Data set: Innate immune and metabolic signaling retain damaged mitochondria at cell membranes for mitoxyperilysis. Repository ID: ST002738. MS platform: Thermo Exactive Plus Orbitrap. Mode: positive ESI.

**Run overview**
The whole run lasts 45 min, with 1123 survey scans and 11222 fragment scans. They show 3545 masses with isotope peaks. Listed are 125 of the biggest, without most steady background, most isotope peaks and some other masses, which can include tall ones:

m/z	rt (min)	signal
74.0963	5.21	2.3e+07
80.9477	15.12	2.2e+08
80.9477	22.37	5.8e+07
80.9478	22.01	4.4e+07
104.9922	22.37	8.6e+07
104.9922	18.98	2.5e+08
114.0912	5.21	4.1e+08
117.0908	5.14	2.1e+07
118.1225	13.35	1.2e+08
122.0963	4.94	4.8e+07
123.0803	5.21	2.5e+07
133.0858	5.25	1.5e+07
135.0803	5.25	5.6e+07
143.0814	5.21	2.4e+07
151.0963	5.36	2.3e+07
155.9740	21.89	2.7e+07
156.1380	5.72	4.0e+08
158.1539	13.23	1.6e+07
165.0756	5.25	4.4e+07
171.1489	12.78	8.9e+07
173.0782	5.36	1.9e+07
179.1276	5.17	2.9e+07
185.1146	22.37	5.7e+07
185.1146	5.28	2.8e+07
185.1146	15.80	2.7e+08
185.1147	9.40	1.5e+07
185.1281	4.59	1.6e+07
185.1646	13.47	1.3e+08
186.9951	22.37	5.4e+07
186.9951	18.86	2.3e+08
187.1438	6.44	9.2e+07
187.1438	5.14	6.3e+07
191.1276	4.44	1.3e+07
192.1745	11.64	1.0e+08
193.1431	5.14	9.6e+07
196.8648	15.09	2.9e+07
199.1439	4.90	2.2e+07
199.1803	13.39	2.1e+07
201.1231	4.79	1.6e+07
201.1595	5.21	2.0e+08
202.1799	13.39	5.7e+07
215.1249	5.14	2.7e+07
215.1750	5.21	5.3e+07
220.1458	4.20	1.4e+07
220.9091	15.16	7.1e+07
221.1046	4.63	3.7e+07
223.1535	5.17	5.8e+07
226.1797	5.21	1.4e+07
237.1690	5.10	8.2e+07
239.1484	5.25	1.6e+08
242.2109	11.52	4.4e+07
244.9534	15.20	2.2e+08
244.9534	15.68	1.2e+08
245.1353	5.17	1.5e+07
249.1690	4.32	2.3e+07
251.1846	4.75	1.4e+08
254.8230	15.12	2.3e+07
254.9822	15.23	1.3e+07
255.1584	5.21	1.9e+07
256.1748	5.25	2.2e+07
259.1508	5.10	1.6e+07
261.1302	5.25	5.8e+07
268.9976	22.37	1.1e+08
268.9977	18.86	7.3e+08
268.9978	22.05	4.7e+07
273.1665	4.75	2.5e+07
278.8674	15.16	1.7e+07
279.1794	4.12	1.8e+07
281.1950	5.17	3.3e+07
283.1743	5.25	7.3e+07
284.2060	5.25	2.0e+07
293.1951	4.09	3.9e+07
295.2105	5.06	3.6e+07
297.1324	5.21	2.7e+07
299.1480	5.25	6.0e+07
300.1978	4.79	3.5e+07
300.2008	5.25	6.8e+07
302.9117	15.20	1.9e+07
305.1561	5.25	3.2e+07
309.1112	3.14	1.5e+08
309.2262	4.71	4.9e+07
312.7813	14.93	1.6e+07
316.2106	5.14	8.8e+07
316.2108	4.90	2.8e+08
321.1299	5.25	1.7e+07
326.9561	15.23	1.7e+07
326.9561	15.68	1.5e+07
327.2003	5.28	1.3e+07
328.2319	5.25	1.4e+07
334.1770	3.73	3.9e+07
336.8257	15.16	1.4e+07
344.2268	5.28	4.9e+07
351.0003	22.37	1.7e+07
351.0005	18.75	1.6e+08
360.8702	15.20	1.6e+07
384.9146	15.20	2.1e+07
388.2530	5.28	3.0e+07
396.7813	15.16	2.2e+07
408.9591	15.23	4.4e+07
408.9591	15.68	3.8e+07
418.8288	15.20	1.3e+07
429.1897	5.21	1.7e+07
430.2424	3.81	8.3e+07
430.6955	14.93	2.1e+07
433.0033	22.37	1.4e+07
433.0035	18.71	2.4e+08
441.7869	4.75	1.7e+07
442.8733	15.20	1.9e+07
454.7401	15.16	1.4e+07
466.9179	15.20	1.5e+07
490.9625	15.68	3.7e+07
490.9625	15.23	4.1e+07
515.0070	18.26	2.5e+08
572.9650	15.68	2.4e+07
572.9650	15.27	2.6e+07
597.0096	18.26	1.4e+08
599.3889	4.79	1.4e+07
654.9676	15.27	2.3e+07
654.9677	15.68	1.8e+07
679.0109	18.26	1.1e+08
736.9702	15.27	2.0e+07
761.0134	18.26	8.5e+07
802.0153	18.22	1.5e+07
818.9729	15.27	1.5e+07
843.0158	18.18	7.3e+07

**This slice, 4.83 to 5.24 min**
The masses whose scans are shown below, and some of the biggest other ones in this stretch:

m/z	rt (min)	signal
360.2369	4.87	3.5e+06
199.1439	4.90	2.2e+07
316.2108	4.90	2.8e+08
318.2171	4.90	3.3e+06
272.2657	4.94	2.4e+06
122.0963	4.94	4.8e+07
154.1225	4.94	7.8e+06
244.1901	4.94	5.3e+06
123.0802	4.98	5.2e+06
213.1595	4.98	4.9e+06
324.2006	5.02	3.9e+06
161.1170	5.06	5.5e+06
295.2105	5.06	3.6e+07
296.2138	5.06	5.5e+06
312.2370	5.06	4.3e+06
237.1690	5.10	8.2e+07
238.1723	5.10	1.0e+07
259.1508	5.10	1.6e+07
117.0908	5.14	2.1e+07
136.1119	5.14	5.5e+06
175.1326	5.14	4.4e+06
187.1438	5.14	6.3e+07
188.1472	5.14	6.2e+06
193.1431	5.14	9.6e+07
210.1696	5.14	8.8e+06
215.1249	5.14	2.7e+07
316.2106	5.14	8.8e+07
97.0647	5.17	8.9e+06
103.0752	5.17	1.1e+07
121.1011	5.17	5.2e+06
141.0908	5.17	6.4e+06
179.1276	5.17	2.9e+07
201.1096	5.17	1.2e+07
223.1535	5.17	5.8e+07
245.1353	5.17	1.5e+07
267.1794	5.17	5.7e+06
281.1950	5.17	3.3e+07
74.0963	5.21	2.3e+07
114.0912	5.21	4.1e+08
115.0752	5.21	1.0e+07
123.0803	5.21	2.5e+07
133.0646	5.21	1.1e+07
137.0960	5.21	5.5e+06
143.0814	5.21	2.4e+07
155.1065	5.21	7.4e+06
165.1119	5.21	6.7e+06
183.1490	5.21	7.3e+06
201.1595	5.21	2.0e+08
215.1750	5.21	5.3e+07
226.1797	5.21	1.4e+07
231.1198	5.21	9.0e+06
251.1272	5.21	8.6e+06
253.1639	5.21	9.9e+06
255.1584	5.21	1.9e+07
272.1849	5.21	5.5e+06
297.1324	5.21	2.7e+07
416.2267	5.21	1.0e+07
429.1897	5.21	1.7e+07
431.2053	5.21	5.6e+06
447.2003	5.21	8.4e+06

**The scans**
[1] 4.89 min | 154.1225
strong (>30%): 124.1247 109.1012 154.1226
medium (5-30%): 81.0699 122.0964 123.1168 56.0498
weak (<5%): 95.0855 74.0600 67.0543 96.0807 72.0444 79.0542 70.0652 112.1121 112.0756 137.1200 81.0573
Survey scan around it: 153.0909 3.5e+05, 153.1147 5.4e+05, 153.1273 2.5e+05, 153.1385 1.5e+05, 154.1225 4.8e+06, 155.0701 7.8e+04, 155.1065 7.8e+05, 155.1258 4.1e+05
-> Tentative composition C9H16NO+.

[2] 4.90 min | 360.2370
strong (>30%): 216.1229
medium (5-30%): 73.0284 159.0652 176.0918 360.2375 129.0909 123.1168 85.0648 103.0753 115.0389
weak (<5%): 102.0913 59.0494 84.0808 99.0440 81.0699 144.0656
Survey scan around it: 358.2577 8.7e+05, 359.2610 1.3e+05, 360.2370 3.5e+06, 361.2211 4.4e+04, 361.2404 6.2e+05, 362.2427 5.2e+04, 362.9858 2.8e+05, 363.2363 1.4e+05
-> Tentative composition C18H34NO6+.
Annotated peaks:
  360.2375 = C18H34NO6+ (precursor)
  216.1229 = C10H18NO4+
  176.0918 = C7H14NO4+
  159.0652 = C7H11O4+
  129.0909 = C7H13O2+
  123.1168 = C9H15+
  115.0389 = C5H7O3+
  103.0753 = C5H11O2+
  102.0913 = C5H12NO+
  85.0648 = C5H9O+
  73.0284 = C3H5O2+
  59.0494 = C3H7O+

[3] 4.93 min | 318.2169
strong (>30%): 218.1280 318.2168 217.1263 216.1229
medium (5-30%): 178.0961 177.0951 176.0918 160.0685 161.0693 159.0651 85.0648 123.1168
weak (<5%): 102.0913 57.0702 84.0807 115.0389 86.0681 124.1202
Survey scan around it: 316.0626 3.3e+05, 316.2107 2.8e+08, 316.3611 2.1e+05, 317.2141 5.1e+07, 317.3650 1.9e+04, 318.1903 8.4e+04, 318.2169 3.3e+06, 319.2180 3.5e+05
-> Small ions: 123.1168 C9H15+, 85.0648 C5H9O+.

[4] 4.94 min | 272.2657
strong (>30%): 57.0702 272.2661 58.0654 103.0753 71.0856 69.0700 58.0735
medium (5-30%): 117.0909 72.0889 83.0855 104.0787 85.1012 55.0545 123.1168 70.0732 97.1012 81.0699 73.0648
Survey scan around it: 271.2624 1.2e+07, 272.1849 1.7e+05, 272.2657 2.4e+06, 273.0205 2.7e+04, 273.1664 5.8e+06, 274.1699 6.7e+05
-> Ion C17H35O2+, likely [M+H]+ of C17H34O2; structure open. Class: Fatty Acyls. What was isolated is the M+1 isotope of that ion.

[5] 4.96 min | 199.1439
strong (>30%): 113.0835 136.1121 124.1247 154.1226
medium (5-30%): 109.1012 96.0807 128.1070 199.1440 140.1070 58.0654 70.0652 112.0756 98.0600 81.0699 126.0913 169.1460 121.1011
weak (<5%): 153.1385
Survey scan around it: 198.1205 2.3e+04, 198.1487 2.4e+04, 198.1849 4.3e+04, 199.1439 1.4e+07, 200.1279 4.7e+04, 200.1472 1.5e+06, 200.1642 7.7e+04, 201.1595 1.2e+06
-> The ion is C10H19N2O2+.
Annotated peaks:
  199.1440 = C10H19N2O2+ (precursor)
  154.1226 = C9H16NO+ (CH3NO lost)
  153.1385 = C9H17N2+ (CH2O2 lost)
  140.1070 = C8H14NO+ (C2H5NO lost)
  136.1121 = C9H14N+ (CH5NO2 lost)
  128.1070 = C7H14NO+ (C3H5NO lost)
  126.0913 = C7H12NO+ (C3H7NO lost)
  121.1011 = C9H13+ (CH6N2O2 lost)
  112.0756 = C6H10NO+ (C4H9NO lost)
  109.1012 = C8H13+ (C2H6N2O2 lost)
  98.0600 = C5H8NO+
  96.0807 = C6H10N+
  81.0699 = C6H9+
  70.0652 = C4H8N+
  58.0654 = C3H8N+

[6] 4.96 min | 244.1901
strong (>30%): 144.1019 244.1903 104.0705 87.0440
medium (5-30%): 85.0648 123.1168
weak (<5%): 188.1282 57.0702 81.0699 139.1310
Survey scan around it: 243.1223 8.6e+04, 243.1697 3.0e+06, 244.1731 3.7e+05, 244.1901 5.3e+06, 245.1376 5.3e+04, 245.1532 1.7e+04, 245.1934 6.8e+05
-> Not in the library, but it fragments like 4-Hydroxy-1-(2-hydroxyethyl)-2,2,6,6-tetramethylpiperidine (CC1(C)CC(O)CC(C)(C)N1CCO) offset by +42.0106 = +C2H2O. Ion C13H26NO3+, neutral C13H25NO3. Treat the relationship as a lead only.
Annotated peaks:
  244.1903 = C13H26NO3+ (precursor)
  144.1019 = C7H14NO2+
  123.1168 = C9H15+
  104.0705 = C4H10NO2+
  87.0440 = C4H7O2+
  85.0648 = C5H9O+
  81.0699 = C6H9+
  57.0702 = C4H9+

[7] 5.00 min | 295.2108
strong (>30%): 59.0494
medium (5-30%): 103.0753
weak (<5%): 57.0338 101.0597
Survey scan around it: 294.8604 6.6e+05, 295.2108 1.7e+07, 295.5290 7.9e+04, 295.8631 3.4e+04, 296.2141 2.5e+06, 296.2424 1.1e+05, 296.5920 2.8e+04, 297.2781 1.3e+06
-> Ion C14H31O6+, likely [M+H]+ of C14H30O6; structure open. Class: Organooxygen compounds.
Candidates for C14H30O6 [M+H]+, with the chance of each:
  COCCOCCCOCCCOCCOCCOC (in silico) 0.08
  CC(O)COCC(C)OCCOC(C)COCC(C)O 0.06
  CC(O)COC(C)COCCOCC(C)OCC(C)O 0.05
  OCCCOCCCOCCCOCCOCCCO (in silico) 0.03
  none of these 0.78
Annotated peaks:
  103.0753 = C5H11O2+
  59.0494 = C3H7O+

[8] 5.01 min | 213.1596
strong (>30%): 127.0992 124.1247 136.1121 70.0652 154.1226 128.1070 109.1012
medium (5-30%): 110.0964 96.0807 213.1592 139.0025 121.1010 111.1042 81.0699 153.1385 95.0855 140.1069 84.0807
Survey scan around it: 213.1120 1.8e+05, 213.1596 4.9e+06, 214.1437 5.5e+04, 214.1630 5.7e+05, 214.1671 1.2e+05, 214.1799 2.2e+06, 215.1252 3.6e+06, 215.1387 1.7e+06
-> Ion C11H21N2O2+, likely [M+H]+ of C11H20N2O2; structure open.
Annotated peaks:
  213.1592 = C11H21N2O2+ (precursor)
  154.1226 = C9H16NO+ (C2H5NO lost)
  153.1385 = C9H17N2+ (C2H4O2 lost)
  140.1069 = C8H14NO+ (C3H7NO lost)
  136.1121 = C9H14N+ (C2H7NO2 lost)
  128.1070 = C7H14NO+ (C4H7NO lost)
  121.1010 = C9H13+ (C2H8N2O2 lost)
  110.0964 = C7H12N+
  109.1012 = C8H13+
  96.0807 = C6H10N+
  95.0855 = C7H11+
  84.0807 = C5H10N+
  81.0699 = C6H9+
  70.0652 = C4H8N+

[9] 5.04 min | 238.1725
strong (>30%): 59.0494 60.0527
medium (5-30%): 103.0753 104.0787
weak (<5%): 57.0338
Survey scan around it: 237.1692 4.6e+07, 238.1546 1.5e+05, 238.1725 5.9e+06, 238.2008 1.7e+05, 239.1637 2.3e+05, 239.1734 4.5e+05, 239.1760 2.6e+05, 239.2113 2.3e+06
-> Ion C11H25O5+, likely [M+H]+ of C11H24O5; structure open. Class: Organooxygen compounds. What was isolated is the M+1 isotope of that ion.

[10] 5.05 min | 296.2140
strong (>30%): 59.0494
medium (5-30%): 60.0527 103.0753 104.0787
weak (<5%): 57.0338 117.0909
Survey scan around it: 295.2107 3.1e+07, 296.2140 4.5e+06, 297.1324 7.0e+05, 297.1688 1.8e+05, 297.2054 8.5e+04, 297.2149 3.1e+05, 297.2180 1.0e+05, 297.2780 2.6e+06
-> Ion C14H31O6+, likely [M+H]+ of C14H30O6; structure open. Class: Organooxygen compounds. What was isolated is the M+1 isotope of that ion.

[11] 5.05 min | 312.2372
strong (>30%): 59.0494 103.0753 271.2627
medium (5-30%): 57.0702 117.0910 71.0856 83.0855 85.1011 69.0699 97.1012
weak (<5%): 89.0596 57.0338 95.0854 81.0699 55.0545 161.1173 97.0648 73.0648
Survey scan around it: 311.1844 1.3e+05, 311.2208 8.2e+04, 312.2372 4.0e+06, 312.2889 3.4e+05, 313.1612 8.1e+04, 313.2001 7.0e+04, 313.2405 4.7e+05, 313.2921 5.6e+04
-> Comes out with scan 7, and together they fit one molecule, C14H30O6, as [M+H]+ there and [M+NH4]+ here. So this ion is probably C14H34NO6+.
Annotated peaks:
  117.0910 = C6H13O2+
  103.0753 = C5H11O2+
  97.1012 = C7H13+
  95.0854 = C7H11+
  89.0596 = C4H9O2+
  85.1011 = C6H13+
  83.0855 = C6H11+
  81.0699 = C6H9+
  71.0856 = C5H11+
  69.0699 = C5H9+
  59.0494 = C3H7O+
  57.0702 = C4H9+
  57.0338 = C3H5O+
  55.0545 = C4H7+

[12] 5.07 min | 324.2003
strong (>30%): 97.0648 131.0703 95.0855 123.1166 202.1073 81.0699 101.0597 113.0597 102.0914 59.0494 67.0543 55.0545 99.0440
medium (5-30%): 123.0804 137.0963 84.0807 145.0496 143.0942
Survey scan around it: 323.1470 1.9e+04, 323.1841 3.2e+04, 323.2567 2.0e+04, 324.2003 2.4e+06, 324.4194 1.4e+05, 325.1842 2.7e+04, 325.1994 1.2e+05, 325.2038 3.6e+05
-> The ion is C14H30NO7+.
Annotated peaks:
  145.0496 = C6H9O4+
  137.0963 = C9H13O+
  131.0703 = C6H11O3+
  123.1166 = C9H15+
  123.0804 = C8H11O+
  113.0597 = C6H9O2+
  101.0597 = C5H9O2+
  99.0440 = C5H7O2+
  97.0648 = C6H9O+
  95.0855 = C7H11+
  81.0699 = C6H9+
  67.0543 = C5H7+
  59.0494 = C3H7O+
  55.0545 = C4H7+

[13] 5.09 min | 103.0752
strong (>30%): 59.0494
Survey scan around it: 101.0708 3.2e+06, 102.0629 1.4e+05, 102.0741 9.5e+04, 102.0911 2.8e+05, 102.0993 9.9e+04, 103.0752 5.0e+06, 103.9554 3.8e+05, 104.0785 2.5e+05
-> The ion is C5H11O2+. May be an in-source fragment.
Annotated peaks:
  59.0494 = C3H7O+ (C2H4O lost)

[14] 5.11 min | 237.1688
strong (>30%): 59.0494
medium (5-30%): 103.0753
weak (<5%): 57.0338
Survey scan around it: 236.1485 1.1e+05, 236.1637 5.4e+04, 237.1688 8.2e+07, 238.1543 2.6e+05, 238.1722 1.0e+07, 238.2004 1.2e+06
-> Ion C11H25O5+, likely [M+H]+ of C11H24O5; structure open. Class: Organooxygen compounds.
Annotated peaks:
  103.0753 = C5H11O2+
  59.0494 = C3H7O+
  57.0338 = C3H5O+

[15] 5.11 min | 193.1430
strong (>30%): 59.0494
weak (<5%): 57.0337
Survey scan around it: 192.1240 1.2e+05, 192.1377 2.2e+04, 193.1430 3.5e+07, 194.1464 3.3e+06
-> Ion C9H21O4+, likely [M+H]+ of C9H20O4; structure open. Class: Organooxygen compounds.
Candidates for C9H20O4 [M+H]+, with the chance of each:
  2-[2-(2-hydroxypropoxy)propoxy]propan-1-ol, CC(O)COC(C)COC(C)CO 0.15
  3-[3-(3-hydroxypropoxy)propoxy]propan-1-ol, OCCCOCCCOCCCO 0.10
  none of these 0.75
Annotated peaks:
  59.0494 = C3H7O+

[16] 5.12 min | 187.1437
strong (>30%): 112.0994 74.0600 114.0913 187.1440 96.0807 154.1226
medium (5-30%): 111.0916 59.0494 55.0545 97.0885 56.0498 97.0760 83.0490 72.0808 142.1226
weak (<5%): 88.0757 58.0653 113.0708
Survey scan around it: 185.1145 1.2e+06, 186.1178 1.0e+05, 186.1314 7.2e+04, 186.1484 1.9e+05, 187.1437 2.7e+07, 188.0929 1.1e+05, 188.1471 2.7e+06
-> Ion C9H19N2O2+, likely [M+H]+ of C9H18N2O2; structure open.
Candidates for C9H18N2O2 [M+H]+, with the chance of each:
  CC1(C)CC(=NO)CC(C)(C)N1O 0.25
  5-ethyl-3-hydroxy-2,2,4,4-tetramethyl-1-oxidoimidazol-1-ium, CCC1=[N+]([O-])C(C)(C)N(O)C1(C)C 0.11
  3-hydroxy-2,2,4,4,6-pentamethyl-1-oxido-5H-pyrimidin-1-ium, CC1=[N+]([O-])C(C)(C)N(O)C(C)(C)C1 0.07
  CC1=[N+]([O-])C(C)C(C)N(O)C1(C)C 0.05
  none of these 0.52
Annotated peaks:
  187.1440 = C9H19N2O2+ (precursor)
  142.1226 = C8H16NO+ (CH3NO lost)
  114.0913 = C6H12NO+ (C3H7NO lost)
  111.0916 = C6H11N2+ (C3H8O2 lost)
  97.0760 = C5H9N2+ (C4H10O2 lost)
  96.0807 = C6H10N+ (C3H9NO2 lost)
  83.0490 = C5H7O+
  74.0600 = C3H8NO+
  72.0808 = C4H10N+
  59.0494 = C3H7O+
  56.0498 = C3H6N+
  55.0545 = C4H7+

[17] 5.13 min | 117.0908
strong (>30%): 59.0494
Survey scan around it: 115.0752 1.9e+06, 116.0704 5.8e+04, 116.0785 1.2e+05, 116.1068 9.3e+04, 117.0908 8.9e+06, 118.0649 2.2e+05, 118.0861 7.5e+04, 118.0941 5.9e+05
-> The ion is C6H13O2+.
Annotated peaks:
  59.0494 = C3H7O+ (C3H6O lost)

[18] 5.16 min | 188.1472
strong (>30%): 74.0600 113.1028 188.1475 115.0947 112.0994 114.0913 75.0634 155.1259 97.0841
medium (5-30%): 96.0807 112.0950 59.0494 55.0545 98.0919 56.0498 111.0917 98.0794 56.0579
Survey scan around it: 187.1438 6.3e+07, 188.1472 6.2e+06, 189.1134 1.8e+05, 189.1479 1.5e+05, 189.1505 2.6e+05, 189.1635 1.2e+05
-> The ion is C9H19N2O2+. What was isolated is the M+1 isotope of that ion.

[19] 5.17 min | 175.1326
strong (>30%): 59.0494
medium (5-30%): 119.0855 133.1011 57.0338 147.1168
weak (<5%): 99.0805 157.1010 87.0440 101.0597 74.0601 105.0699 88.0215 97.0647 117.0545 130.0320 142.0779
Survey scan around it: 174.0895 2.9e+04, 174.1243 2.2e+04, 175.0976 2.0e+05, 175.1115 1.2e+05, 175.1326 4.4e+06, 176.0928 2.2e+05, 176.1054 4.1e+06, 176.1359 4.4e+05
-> Ion C9H19O3+, likely [M+H]+ of C9H18O3; structure open.
Candidates for C9H18O3 [M+H]+, with the chance of each:
  2,4,6-Triethyl-1,3,5-trioxane, CCC1OC(CC)OC(CC)O1 0.49
  none of these 0.51
Annotated peaks:
  99.0805 = C6H11O+ (C3H8O2 lost)
  87.0440 = C4H7O2+ (C5H12O lost)
  59.0494 = C3H7O+
  57.0338 = C3H5O+

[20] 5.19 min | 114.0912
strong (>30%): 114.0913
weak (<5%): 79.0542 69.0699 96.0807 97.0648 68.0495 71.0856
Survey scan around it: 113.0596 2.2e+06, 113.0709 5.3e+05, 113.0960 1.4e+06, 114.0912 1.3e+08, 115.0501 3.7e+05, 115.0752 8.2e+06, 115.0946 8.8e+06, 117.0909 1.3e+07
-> The ion is C6H12NO+.
Annotated peaks:
  114.0913 = C6H12NO+ (precursor)
  97.0648 = C6H9O+ (NH3 lost)
  96.0807 = C6H10N+ (H2O lost)
  79.0542 = C6H7+ (H2O + NH3 lost)
  71.0856 = C5H11+ (HNCO lost)
  69.0699 = C5H9+ (CH3NO lost)
  68.0495 = C4H6N+ (C2H6O lost)

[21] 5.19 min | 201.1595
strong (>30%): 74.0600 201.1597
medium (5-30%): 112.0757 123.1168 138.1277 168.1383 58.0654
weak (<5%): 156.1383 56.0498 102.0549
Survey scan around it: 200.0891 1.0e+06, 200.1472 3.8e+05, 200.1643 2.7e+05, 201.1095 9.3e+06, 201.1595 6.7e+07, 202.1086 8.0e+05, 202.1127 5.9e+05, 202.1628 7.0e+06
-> Ion C10H21N2O2+, likely [M+H]+ of C10H20N2O2; structure open.
Candidates for C10H20N2O2 [M+H]+, with the chance of each:
  N-(1-hydroxy-2,2,6,6-tetramethylpiperidin-4-yl)formamide, CC1(C)CC(NC=O)CC(C)(C)N1O 0.62
  none of these 0.38
Annotated peaks:
  201.1597 = C10H21N2O2+ (precursor)
  156.1383 = C9H18NO+ (CH3NO lost)
  138.1277 = C9H16N+ (CH5NO2 lost)
  123.1168 = C9H15+ (CH6N2O2 lost)
  112.0757 = C6H10NO+ (C4H11NO lost)
  74.0600 = C3H8NO+
  58.0654 = C3H8N+

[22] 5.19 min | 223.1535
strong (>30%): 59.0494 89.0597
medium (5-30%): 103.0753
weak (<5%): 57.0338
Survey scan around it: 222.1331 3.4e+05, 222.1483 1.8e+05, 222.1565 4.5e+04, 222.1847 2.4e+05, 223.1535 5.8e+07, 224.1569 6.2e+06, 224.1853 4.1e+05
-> Likely Tetraglyme, COCCOCCOCCOCCOC or a close isomer (C10H22O5, [M+H]+). Class: Organooxygen compounds.
Candidates for C10H22O5 [M+H]+, with the chance of each:
  Tetraglyme, COCCOCCOCCOCCOC 0.39
  CC(O)COC(C)COCCOCCO (in silico) 0.04
  none of these 0.57
Annotated peaks:
  103.0753 = C5H11O2+
  89.0597 = C4H9O2+
  59.0494 = C3H7O+

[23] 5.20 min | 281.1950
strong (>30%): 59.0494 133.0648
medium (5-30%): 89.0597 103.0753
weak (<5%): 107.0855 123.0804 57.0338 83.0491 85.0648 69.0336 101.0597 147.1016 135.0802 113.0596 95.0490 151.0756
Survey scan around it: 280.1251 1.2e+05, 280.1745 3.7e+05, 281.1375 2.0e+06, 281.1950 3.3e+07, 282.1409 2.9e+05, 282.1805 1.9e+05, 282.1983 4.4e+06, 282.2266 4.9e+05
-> Ion C13H29O6+, likely [M+H]+ of C13H28O6; structure open. Class: Organooxygen compounds.
Annotated peaks:
  133.0648 = C9H9O+
  123.0804 = C8H11O+
  107.0855 = C8H11+
  103.0753 = C5H11O2+
  89.0597 = C4H9O2+
  59.0494 = C3H7O+
  57.0338 = C3H5O+

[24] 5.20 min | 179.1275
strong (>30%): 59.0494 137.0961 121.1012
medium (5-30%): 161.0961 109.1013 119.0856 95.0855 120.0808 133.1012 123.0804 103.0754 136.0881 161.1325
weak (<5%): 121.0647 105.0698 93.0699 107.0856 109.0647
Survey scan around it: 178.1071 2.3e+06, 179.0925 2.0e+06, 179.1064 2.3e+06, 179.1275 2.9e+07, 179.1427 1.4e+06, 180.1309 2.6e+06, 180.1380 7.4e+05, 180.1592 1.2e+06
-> Small ions: 120.0808 C8H10N+, 103.0754 C5H11O2+, 59.0494 C3H7O+.

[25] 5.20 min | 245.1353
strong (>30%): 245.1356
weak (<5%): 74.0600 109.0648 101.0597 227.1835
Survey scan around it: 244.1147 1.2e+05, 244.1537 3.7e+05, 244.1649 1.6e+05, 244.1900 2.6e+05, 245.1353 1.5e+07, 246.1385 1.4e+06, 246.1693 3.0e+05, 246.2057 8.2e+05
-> Elutes with scan 22, and together they fit one molecule, C10H22O5, as [M+H]+ there and [M+Na]+ here. So this ion is probably C10H22NaO5+.

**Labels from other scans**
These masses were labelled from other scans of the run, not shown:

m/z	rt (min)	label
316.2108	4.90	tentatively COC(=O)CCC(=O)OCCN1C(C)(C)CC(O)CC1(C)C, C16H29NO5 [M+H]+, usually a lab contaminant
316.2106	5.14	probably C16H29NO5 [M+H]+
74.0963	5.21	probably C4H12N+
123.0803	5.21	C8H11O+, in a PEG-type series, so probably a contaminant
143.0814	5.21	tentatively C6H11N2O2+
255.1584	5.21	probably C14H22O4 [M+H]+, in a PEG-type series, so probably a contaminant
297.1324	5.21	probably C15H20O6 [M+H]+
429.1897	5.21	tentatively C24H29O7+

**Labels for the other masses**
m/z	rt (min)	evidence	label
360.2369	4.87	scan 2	tentatively C18H34NO6+
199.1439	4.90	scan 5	C10H19N2O2+
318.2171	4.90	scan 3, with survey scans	probably an isotope peak of 316.2108
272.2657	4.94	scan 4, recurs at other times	perhaps an isotope peak of C17H35O2+ (perhaps background, or a peak's tail)
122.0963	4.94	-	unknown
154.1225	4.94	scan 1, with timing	C9H16NO+, probably an in-source fragment of the molecule that gives 213.1595 (C11H20N2O2)
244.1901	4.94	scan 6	C13H26NO3+
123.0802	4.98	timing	probably an in-source fragment of the molecule that gives 324.2006 (C14H30NO7+)
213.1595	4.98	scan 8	probably C11H20N2O2 [M+H]+
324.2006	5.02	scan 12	C14H30NO7+
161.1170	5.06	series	likely a PEG-type polymer or detergent, in a series with steps of C2H4O
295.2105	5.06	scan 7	probably C14H30O6 [M+H]+
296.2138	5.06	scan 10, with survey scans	probably an isotope peak of 295.2105
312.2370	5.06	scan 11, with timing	probably [M+NH4]+ of the molecule that gives 295.2105 (C14H30O6)
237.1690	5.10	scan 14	probably C11H24O5 [M+H]+
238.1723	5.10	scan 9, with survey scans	probably an isotope peak of 237.1690
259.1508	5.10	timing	probably [M+Na]+ of the molecule that gives 237.1690 (C11H24O5)
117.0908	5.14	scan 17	C6H13O2+, in a PEG-type series, so probably a contaminant
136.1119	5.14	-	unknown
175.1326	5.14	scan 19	probably C9H18O3 [M+H]+
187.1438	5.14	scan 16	probably C9H18N2O2 [M+H]+
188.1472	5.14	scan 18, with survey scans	probably an isotope peak of 187.1438
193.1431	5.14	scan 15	probably C9H20O4 [M+H]+
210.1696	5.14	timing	probably [M+NH4]+ of the molecule that gives 193.1431 (C9H20O4)
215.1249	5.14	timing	probably [M+Na]+ of the molecule that gives 193.1431 (C9H20O4)
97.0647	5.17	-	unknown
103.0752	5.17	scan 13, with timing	C5H11O2+, probably an in-source fragment of the molecule that gives 223.1535 (likely Tetraglyme or an isomer), usually a lab contaminant
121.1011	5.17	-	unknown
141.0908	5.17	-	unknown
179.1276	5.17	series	likely a PEG-type polymer or detergent, in a series with steps of C2H4O
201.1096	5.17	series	likely a PEG-type polymer or detergent, in a series with steps of C2H4O
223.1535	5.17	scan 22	likely Tetraglyme or an isomer, C10H22O5 [M+H]+, usually a lab contaminant
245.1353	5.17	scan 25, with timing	probably [M+Na]+ of the molecule that gives 223.1535 (likely Tetraglyme or an isomer), usually a lab contaminant
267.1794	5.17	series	likely a PEG-type polymer or detergent, in a series with steps of C2H4O
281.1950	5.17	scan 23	probably C13H28O6 [M+H]+
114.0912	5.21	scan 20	C6H12NO+
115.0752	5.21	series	likely a PEG-type polymer or detergent, in a series with steps of C2H4O
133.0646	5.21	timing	probably an in-source fragment of the molecule that gives 281.1950 (C13H28O6)
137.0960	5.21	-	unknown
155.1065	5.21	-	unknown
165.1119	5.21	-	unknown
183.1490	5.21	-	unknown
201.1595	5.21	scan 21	probably C10H20N2O2 [M+H]+
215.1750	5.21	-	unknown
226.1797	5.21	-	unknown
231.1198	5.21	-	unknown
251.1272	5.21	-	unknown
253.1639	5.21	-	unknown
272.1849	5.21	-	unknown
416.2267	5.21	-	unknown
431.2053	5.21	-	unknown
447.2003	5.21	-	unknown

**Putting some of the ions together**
- At 4.98 min, 2 masses probably come from one molecule, C11H20N2O2: 213.1595 [M+H]+ and 154.1225 fragment.
- At 5.06 min, 2 masses probably come from one molecule, C14H30O6: 295.2105 [M+H]+ and 312.2370 [M+NH4]+.
- At 5.10 min, 2 masses probably come from one molecule, C11H24O5: 237.1690 [M+H]+ and 259.1508 [M+Na]+.
- At 5.14 min, 3 masses probably come from one molecule, C9H20O4: 193.1431 [M+H]+, 215.1249 [M+Na]+ and 210.1696 [M+NH4]+.
- At 5.17 min, 3 masses probably come from one molecule, likely Tetraglyme or an isomer (C10H22O5), usually a lab contaminant: 223.1535 [M+H]+, 245.1353 [M+Na]+ and 103.0752 fragment.
- At 5.17 min, 2 masses probably come from one molecule, C13H28O6: 281.1950 [M+H]+ and 133.0646 fragment.